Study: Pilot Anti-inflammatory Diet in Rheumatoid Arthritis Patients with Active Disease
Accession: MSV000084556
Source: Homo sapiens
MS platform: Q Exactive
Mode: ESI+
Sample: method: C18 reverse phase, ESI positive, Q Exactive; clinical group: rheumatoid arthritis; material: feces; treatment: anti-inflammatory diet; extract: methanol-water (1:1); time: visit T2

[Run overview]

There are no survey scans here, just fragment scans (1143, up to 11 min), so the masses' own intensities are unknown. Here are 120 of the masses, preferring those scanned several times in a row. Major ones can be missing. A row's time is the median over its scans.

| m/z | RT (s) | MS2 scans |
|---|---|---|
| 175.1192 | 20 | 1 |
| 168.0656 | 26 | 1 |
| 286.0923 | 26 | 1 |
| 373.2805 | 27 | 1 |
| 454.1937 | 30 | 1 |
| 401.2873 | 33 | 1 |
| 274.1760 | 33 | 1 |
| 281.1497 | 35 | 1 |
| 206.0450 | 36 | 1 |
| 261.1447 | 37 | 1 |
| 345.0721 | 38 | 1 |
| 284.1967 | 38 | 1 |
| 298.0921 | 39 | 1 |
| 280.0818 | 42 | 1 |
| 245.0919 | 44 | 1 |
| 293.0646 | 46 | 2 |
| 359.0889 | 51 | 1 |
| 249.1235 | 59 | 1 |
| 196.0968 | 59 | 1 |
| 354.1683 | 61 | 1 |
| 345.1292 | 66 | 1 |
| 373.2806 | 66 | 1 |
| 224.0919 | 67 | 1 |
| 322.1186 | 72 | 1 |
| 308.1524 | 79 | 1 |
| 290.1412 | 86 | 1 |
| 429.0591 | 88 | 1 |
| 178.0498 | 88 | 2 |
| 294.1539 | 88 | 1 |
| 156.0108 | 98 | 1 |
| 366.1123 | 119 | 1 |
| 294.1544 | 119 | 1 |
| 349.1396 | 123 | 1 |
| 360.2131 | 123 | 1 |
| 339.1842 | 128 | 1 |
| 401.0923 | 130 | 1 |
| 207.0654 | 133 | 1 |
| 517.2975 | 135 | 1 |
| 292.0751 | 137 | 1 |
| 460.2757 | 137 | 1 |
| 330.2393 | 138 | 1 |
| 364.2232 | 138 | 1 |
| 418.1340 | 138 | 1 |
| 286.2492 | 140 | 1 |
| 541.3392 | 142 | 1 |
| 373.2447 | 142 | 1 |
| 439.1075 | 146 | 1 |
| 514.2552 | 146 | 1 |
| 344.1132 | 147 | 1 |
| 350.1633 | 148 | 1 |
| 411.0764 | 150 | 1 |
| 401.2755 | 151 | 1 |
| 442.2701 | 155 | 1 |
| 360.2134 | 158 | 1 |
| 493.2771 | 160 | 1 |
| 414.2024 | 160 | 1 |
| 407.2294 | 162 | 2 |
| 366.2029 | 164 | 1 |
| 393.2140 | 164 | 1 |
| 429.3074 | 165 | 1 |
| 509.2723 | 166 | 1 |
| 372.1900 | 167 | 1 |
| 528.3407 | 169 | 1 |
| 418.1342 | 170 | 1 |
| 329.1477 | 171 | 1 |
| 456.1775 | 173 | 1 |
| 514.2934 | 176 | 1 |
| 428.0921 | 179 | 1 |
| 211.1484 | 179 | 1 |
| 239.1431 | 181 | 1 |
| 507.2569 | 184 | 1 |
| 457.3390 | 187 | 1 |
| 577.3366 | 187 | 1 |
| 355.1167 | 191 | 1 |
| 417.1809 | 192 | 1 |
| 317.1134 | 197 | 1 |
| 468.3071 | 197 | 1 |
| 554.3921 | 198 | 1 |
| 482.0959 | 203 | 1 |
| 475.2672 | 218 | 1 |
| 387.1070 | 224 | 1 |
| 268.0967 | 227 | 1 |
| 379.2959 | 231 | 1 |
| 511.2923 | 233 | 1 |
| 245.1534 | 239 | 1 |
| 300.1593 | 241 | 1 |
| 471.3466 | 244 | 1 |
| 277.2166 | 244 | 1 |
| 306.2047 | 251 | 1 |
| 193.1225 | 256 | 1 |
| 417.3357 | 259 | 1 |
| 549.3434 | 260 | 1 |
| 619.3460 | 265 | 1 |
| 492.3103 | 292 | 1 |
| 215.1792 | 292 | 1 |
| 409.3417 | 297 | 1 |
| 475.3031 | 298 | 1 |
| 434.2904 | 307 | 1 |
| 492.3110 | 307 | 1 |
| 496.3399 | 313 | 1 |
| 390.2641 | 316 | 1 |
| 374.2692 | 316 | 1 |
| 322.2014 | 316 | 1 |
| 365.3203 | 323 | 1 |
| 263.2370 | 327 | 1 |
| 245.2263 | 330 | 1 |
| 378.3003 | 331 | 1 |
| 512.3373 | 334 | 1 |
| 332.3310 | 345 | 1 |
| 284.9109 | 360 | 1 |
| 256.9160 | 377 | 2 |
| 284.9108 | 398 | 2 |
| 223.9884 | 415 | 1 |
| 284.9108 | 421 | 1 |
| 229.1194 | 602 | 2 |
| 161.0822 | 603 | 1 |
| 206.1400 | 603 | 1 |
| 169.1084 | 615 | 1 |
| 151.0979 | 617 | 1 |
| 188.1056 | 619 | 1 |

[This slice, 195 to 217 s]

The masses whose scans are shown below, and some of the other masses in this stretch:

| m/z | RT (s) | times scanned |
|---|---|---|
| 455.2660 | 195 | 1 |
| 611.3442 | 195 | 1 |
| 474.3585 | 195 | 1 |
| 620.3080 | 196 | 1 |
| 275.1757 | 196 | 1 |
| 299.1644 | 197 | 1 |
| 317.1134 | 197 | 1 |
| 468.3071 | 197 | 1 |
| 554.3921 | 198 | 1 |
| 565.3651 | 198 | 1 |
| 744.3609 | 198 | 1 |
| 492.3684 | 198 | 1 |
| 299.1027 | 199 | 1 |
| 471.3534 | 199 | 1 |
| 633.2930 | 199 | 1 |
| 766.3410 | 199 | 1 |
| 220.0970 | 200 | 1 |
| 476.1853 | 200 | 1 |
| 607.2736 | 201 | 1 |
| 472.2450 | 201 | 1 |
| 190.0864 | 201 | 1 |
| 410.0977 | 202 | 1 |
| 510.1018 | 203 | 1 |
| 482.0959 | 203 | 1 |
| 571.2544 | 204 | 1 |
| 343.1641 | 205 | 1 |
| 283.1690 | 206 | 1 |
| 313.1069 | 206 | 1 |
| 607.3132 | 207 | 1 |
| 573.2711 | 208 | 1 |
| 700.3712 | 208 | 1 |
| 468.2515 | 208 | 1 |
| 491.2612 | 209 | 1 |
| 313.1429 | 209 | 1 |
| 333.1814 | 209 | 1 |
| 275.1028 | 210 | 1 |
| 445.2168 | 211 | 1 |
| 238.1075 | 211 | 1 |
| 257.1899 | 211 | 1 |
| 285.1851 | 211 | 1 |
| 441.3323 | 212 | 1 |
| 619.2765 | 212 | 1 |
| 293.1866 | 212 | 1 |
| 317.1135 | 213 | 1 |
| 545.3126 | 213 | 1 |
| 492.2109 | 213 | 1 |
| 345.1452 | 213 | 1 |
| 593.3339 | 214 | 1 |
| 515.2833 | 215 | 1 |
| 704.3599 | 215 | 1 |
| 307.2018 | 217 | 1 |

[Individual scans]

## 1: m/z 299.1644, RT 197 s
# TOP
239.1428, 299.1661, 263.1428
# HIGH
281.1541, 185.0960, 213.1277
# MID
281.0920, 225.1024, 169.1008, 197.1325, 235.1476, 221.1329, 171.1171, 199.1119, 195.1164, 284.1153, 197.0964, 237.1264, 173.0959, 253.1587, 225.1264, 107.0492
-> The ion is C19H23O3+.

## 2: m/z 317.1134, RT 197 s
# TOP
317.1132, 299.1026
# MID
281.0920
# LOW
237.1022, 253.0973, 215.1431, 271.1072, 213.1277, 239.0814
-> The ion is C16H17N2O5+.

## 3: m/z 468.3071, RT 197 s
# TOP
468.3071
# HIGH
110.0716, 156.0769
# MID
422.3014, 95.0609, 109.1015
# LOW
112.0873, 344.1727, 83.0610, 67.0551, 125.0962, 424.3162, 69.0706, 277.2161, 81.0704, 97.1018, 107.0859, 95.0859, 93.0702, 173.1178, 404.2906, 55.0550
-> Level 3: related to *NC(Cc1cnc[nH]1)C(=O)O with * = one 13:1 alkyl chain, with +C5H8O4 (+132.0423 Da). That gives C24H41N3O6 ([M+H]+). The formula is firmer than the structure.

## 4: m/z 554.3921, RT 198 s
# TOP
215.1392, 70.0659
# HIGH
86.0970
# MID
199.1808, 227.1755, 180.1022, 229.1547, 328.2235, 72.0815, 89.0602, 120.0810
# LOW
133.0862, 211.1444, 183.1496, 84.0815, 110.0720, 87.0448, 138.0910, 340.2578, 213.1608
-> C28H52N5O6+; most likely C28H51N5O6 as [M+H]+. No structure assigned. Likely class: Polypeptides.

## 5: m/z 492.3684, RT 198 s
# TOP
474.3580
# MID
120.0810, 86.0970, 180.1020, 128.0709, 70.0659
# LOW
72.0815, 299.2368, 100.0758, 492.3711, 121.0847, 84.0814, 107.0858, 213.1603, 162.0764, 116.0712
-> Ion formula probably C29H50NO5+.

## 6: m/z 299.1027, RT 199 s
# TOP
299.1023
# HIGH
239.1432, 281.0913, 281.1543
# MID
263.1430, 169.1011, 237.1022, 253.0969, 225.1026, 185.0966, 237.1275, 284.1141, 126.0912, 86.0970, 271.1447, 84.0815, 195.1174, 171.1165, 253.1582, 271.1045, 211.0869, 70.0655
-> Ion formula probably C16H15N2O4+.

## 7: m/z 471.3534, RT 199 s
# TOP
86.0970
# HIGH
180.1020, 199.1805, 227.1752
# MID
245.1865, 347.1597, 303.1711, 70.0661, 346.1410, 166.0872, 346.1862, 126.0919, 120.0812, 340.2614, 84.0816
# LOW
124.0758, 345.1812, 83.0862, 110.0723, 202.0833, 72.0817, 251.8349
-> C24H47N4O5+; most likely C24H46N4O5 as [M+H]+. No structure assigned.

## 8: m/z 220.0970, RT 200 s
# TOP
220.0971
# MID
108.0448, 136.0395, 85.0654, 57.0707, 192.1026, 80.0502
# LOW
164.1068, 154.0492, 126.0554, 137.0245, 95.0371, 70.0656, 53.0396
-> The ion is C12H14NO3+.

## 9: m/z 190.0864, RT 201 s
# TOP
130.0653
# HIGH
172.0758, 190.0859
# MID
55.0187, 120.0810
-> The ion is C11H12NO2+. Likely class: Indoles and derivatives.

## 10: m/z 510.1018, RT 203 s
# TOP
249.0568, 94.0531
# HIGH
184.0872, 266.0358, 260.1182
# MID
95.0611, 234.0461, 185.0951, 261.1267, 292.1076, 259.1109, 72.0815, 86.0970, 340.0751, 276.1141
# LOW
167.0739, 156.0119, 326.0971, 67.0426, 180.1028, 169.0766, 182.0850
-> Tentative formulas, best first: C19H21N5O10P+, score 0.23. By mass alone: 95.0611 C5H7N2+, 86.0970 C5H12N+, 72.0815 C4H10N+.

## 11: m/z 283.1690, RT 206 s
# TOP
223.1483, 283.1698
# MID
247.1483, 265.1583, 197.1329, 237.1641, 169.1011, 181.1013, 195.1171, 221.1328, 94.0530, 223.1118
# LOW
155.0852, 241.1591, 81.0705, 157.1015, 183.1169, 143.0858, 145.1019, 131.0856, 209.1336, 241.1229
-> The ion is C19H23O2+.

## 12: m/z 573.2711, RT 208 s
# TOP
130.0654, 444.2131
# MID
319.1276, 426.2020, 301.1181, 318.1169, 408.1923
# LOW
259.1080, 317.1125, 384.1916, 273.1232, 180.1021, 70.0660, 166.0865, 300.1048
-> Ion formula probably C32H37N4O6+.

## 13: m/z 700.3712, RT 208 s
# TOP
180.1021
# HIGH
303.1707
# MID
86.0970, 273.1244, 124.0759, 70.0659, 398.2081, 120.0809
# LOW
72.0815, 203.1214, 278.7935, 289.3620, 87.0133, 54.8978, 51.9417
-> By mass alone: 124.0759 C7H10NO+, 120.0809 C8H10N+, 86.0970 C5H12N+.

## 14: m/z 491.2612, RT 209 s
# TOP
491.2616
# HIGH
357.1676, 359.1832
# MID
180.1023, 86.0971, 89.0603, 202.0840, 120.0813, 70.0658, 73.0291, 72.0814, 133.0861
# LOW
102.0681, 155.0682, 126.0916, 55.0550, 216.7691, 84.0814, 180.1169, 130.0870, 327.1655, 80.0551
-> Tentative formulas, best first: C23H43N2O5S2+, score 0.14. By mass alone: 120.0813 C8H10N+, 89.0603 C4H9O2+, 86.0971 C5H12N+, 73.0291 C3H5O2+, 70.0658 C4H8N+. Often a marker: 120.0813 (phenylalanine immonium), 89.0603 (polyethylene glycol unit), 86.0971 (leucine or isoleucine immonium); isomers are possible.

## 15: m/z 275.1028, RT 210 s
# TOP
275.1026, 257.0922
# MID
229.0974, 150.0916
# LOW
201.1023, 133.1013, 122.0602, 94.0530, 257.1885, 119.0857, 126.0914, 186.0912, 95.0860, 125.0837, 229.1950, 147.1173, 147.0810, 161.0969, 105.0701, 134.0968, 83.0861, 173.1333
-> Ion formula probably C14H15N2O4+. Another ion of the same compound would help confirm this.

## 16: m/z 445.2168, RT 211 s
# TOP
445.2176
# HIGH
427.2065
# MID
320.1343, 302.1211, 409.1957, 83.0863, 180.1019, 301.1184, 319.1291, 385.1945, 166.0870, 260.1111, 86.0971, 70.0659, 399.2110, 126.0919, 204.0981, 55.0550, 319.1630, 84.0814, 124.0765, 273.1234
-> Precursor loses H2O to 427.2065, 2 H2O to 409.1957, CH2O2 to 399.2110. By mass alone: 166.0870 C9H12NO2+, 126.0919 C7H12NO+, 86.0971 C5H12N+, 84.0814 C5H10N+, 83.0863 C6H11+. Often a marker: 86.0971 (leucine or isoleucine immonium), 84.0814 (lysine or pipecolate immonium); isomers are possible.

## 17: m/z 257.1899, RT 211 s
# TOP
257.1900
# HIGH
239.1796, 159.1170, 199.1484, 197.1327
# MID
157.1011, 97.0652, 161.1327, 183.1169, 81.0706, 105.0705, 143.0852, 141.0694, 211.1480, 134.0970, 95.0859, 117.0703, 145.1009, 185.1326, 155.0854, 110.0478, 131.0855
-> The ion is C18H25O+.

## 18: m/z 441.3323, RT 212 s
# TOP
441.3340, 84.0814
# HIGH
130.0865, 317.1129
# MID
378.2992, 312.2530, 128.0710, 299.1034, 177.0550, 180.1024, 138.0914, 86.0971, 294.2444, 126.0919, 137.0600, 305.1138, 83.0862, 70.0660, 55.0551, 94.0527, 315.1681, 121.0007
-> C24H45N2O5+; most likely C24H44N2O5 as [M+H]+. No structure assigned. Likely class: Carboxylic acids and derivatives.
Structure candidates for C24H44N2O5 [M+H]+, most likely first:
- 0.11 CCCCCCCCC(=O)C(=O)CCCCCCCC(=O)NC(CCCCN)C(=O)O (in silico)
- 0.89 something else

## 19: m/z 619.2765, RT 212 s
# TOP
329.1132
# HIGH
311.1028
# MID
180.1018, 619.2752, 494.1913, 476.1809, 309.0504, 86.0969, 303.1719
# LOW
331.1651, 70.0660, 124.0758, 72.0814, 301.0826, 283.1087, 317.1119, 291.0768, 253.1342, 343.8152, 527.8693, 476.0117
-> C33H39N4O8+; most likely C33H38N4O8 as [M+H]+. No structure assigned. Likely class: Tetrapyrroles and derivatives.

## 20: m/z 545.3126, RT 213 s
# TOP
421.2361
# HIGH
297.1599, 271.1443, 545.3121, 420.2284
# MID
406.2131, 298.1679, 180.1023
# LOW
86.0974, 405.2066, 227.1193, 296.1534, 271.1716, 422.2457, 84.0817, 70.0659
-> Tentative formulas, best first: C32H41N4O4+, score 0.11.

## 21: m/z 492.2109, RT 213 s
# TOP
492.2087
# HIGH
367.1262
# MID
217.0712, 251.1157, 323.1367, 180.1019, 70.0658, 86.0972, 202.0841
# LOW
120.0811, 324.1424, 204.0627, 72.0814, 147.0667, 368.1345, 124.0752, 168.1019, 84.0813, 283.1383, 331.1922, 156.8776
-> [M+H]+ of C25H28F3N3O4; best candidate, uncertain: COc1cc2c(cc1C(=O)O)nc(Nc1ccc(OC(F)(F)F)cc1)n2C1CC(C)CC(C)(C)C1. A better scan would help confirm this.
Structure candidates for C25H28F3N3O4 [M+H]+, most likely first:
- 0.53 COc1cc2c(cc1C(=O)O)nc(Nc1ccc(OC(F)(F)F)cc1)n2C1CC(C)CC(C)(C)C1
- 0.47 something else

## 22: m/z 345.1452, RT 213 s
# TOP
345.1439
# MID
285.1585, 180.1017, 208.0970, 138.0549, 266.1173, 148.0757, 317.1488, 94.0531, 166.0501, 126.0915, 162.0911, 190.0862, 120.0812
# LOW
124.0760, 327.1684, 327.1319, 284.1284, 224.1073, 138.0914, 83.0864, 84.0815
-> C18H21N2O5+; most likely C18H20N2O5 as [M+H]+. No structure assigned. A better scan would help confirm this.

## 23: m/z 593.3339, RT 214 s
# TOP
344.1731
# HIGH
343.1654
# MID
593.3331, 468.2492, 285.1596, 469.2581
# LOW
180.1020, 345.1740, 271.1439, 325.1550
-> C33H45N4O6+; most likely C33H44N4O6 as [M+H]+. No structure assigned. Likely class: Tetrapyrroles and derivatives.
Structure candidates for C33H44N4O6 [M+H]+, most likely first:
- 0.16 CCC1=C(C)C(Cc2[nH]c(C=C3N=C(CC4NC(=O)C(C)C4CC)C(C)=C3CCC(=O)O)c(CCC(=O)O)c2C)NC1=O (in silico)
- 0.84 something else

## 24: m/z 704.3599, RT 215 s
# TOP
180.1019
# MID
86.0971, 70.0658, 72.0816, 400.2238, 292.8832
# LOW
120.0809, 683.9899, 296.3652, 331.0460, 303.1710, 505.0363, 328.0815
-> Tentative formulas, best first: C32H54N3O14+, score 0.27. By mass alone: 86.0971 C5H12N+, 70.0658 C4H8N+.

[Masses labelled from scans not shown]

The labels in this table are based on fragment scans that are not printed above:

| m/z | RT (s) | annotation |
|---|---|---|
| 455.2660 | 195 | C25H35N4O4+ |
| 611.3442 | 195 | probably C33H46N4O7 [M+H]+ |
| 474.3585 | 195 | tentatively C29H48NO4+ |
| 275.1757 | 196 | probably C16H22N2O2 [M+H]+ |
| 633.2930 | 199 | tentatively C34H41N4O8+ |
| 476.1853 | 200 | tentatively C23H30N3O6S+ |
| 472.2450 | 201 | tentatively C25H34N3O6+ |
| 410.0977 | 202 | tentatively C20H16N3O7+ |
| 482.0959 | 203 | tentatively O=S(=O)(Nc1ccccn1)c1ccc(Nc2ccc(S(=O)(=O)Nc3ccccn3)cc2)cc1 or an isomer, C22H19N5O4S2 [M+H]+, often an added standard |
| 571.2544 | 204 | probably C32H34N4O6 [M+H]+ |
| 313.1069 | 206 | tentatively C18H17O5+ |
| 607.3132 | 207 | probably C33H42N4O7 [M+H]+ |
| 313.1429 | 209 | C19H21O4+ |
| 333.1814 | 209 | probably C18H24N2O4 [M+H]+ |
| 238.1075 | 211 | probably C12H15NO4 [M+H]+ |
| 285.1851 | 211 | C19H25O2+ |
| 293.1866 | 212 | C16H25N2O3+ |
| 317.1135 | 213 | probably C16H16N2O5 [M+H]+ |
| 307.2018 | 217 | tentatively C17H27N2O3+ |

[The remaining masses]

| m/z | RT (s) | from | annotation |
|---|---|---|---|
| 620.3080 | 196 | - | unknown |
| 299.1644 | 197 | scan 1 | C19H23O3+ |
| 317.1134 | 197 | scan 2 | C16H17N2O5+ |
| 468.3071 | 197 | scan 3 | probably C24H41N3O6 [M+H]+ |
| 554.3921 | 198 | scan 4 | probably C28H51N5O6 [M+H]+ |
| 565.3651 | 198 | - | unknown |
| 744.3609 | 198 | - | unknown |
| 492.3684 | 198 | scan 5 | tentatively C29H50NO5+ |
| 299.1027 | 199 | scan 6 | tentatively C16H15N2O4+ |
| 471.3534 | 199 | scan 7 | probably C24H46N4O5 [M+H]+ |
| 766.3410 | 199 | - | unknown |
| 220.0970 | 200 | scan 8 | C12H14NO3+ |
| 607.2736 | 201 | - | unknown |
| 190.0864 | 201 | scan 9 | C11H12NO2+ |
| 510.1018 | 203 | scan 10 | unknown |
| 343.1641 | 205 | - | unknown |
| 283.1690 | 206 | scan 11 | C19H23O2+ |
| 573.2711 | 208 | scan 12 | tentatively C32H37N4O6+ |
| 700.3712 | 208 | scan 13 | unknown |
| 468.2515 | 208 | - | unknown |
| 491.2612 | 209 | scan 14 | unknown |
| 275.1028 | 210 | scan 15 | tentatively C14H15N2O4+ |
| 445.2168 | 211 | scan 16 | unknown |
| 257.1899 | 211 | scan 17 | C18H25O+ |
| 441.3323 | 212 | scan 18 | probably C24H44N2O5 [M+H]+ |
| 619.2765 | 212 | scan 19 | probably C33H38N4O8 [M+H]+ |
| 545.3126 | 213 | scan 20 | unknown |
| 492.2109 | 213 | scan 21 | tentatively COc1cc2c(cc1C(=O)O)nc(Nc1ccc(OC(F)(F)F)cc1)n2C1CC(C)CC(C)(C)C1, C25H28F3N3O4 [M+H]+ |
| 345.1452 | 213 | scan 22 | probably C18H20N2O5 [M+H]+ |
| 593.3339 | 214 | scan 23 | probably C33H44N4O6 [M+H]+ |
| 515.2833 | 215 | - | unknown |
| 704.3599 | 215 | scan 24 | unknown |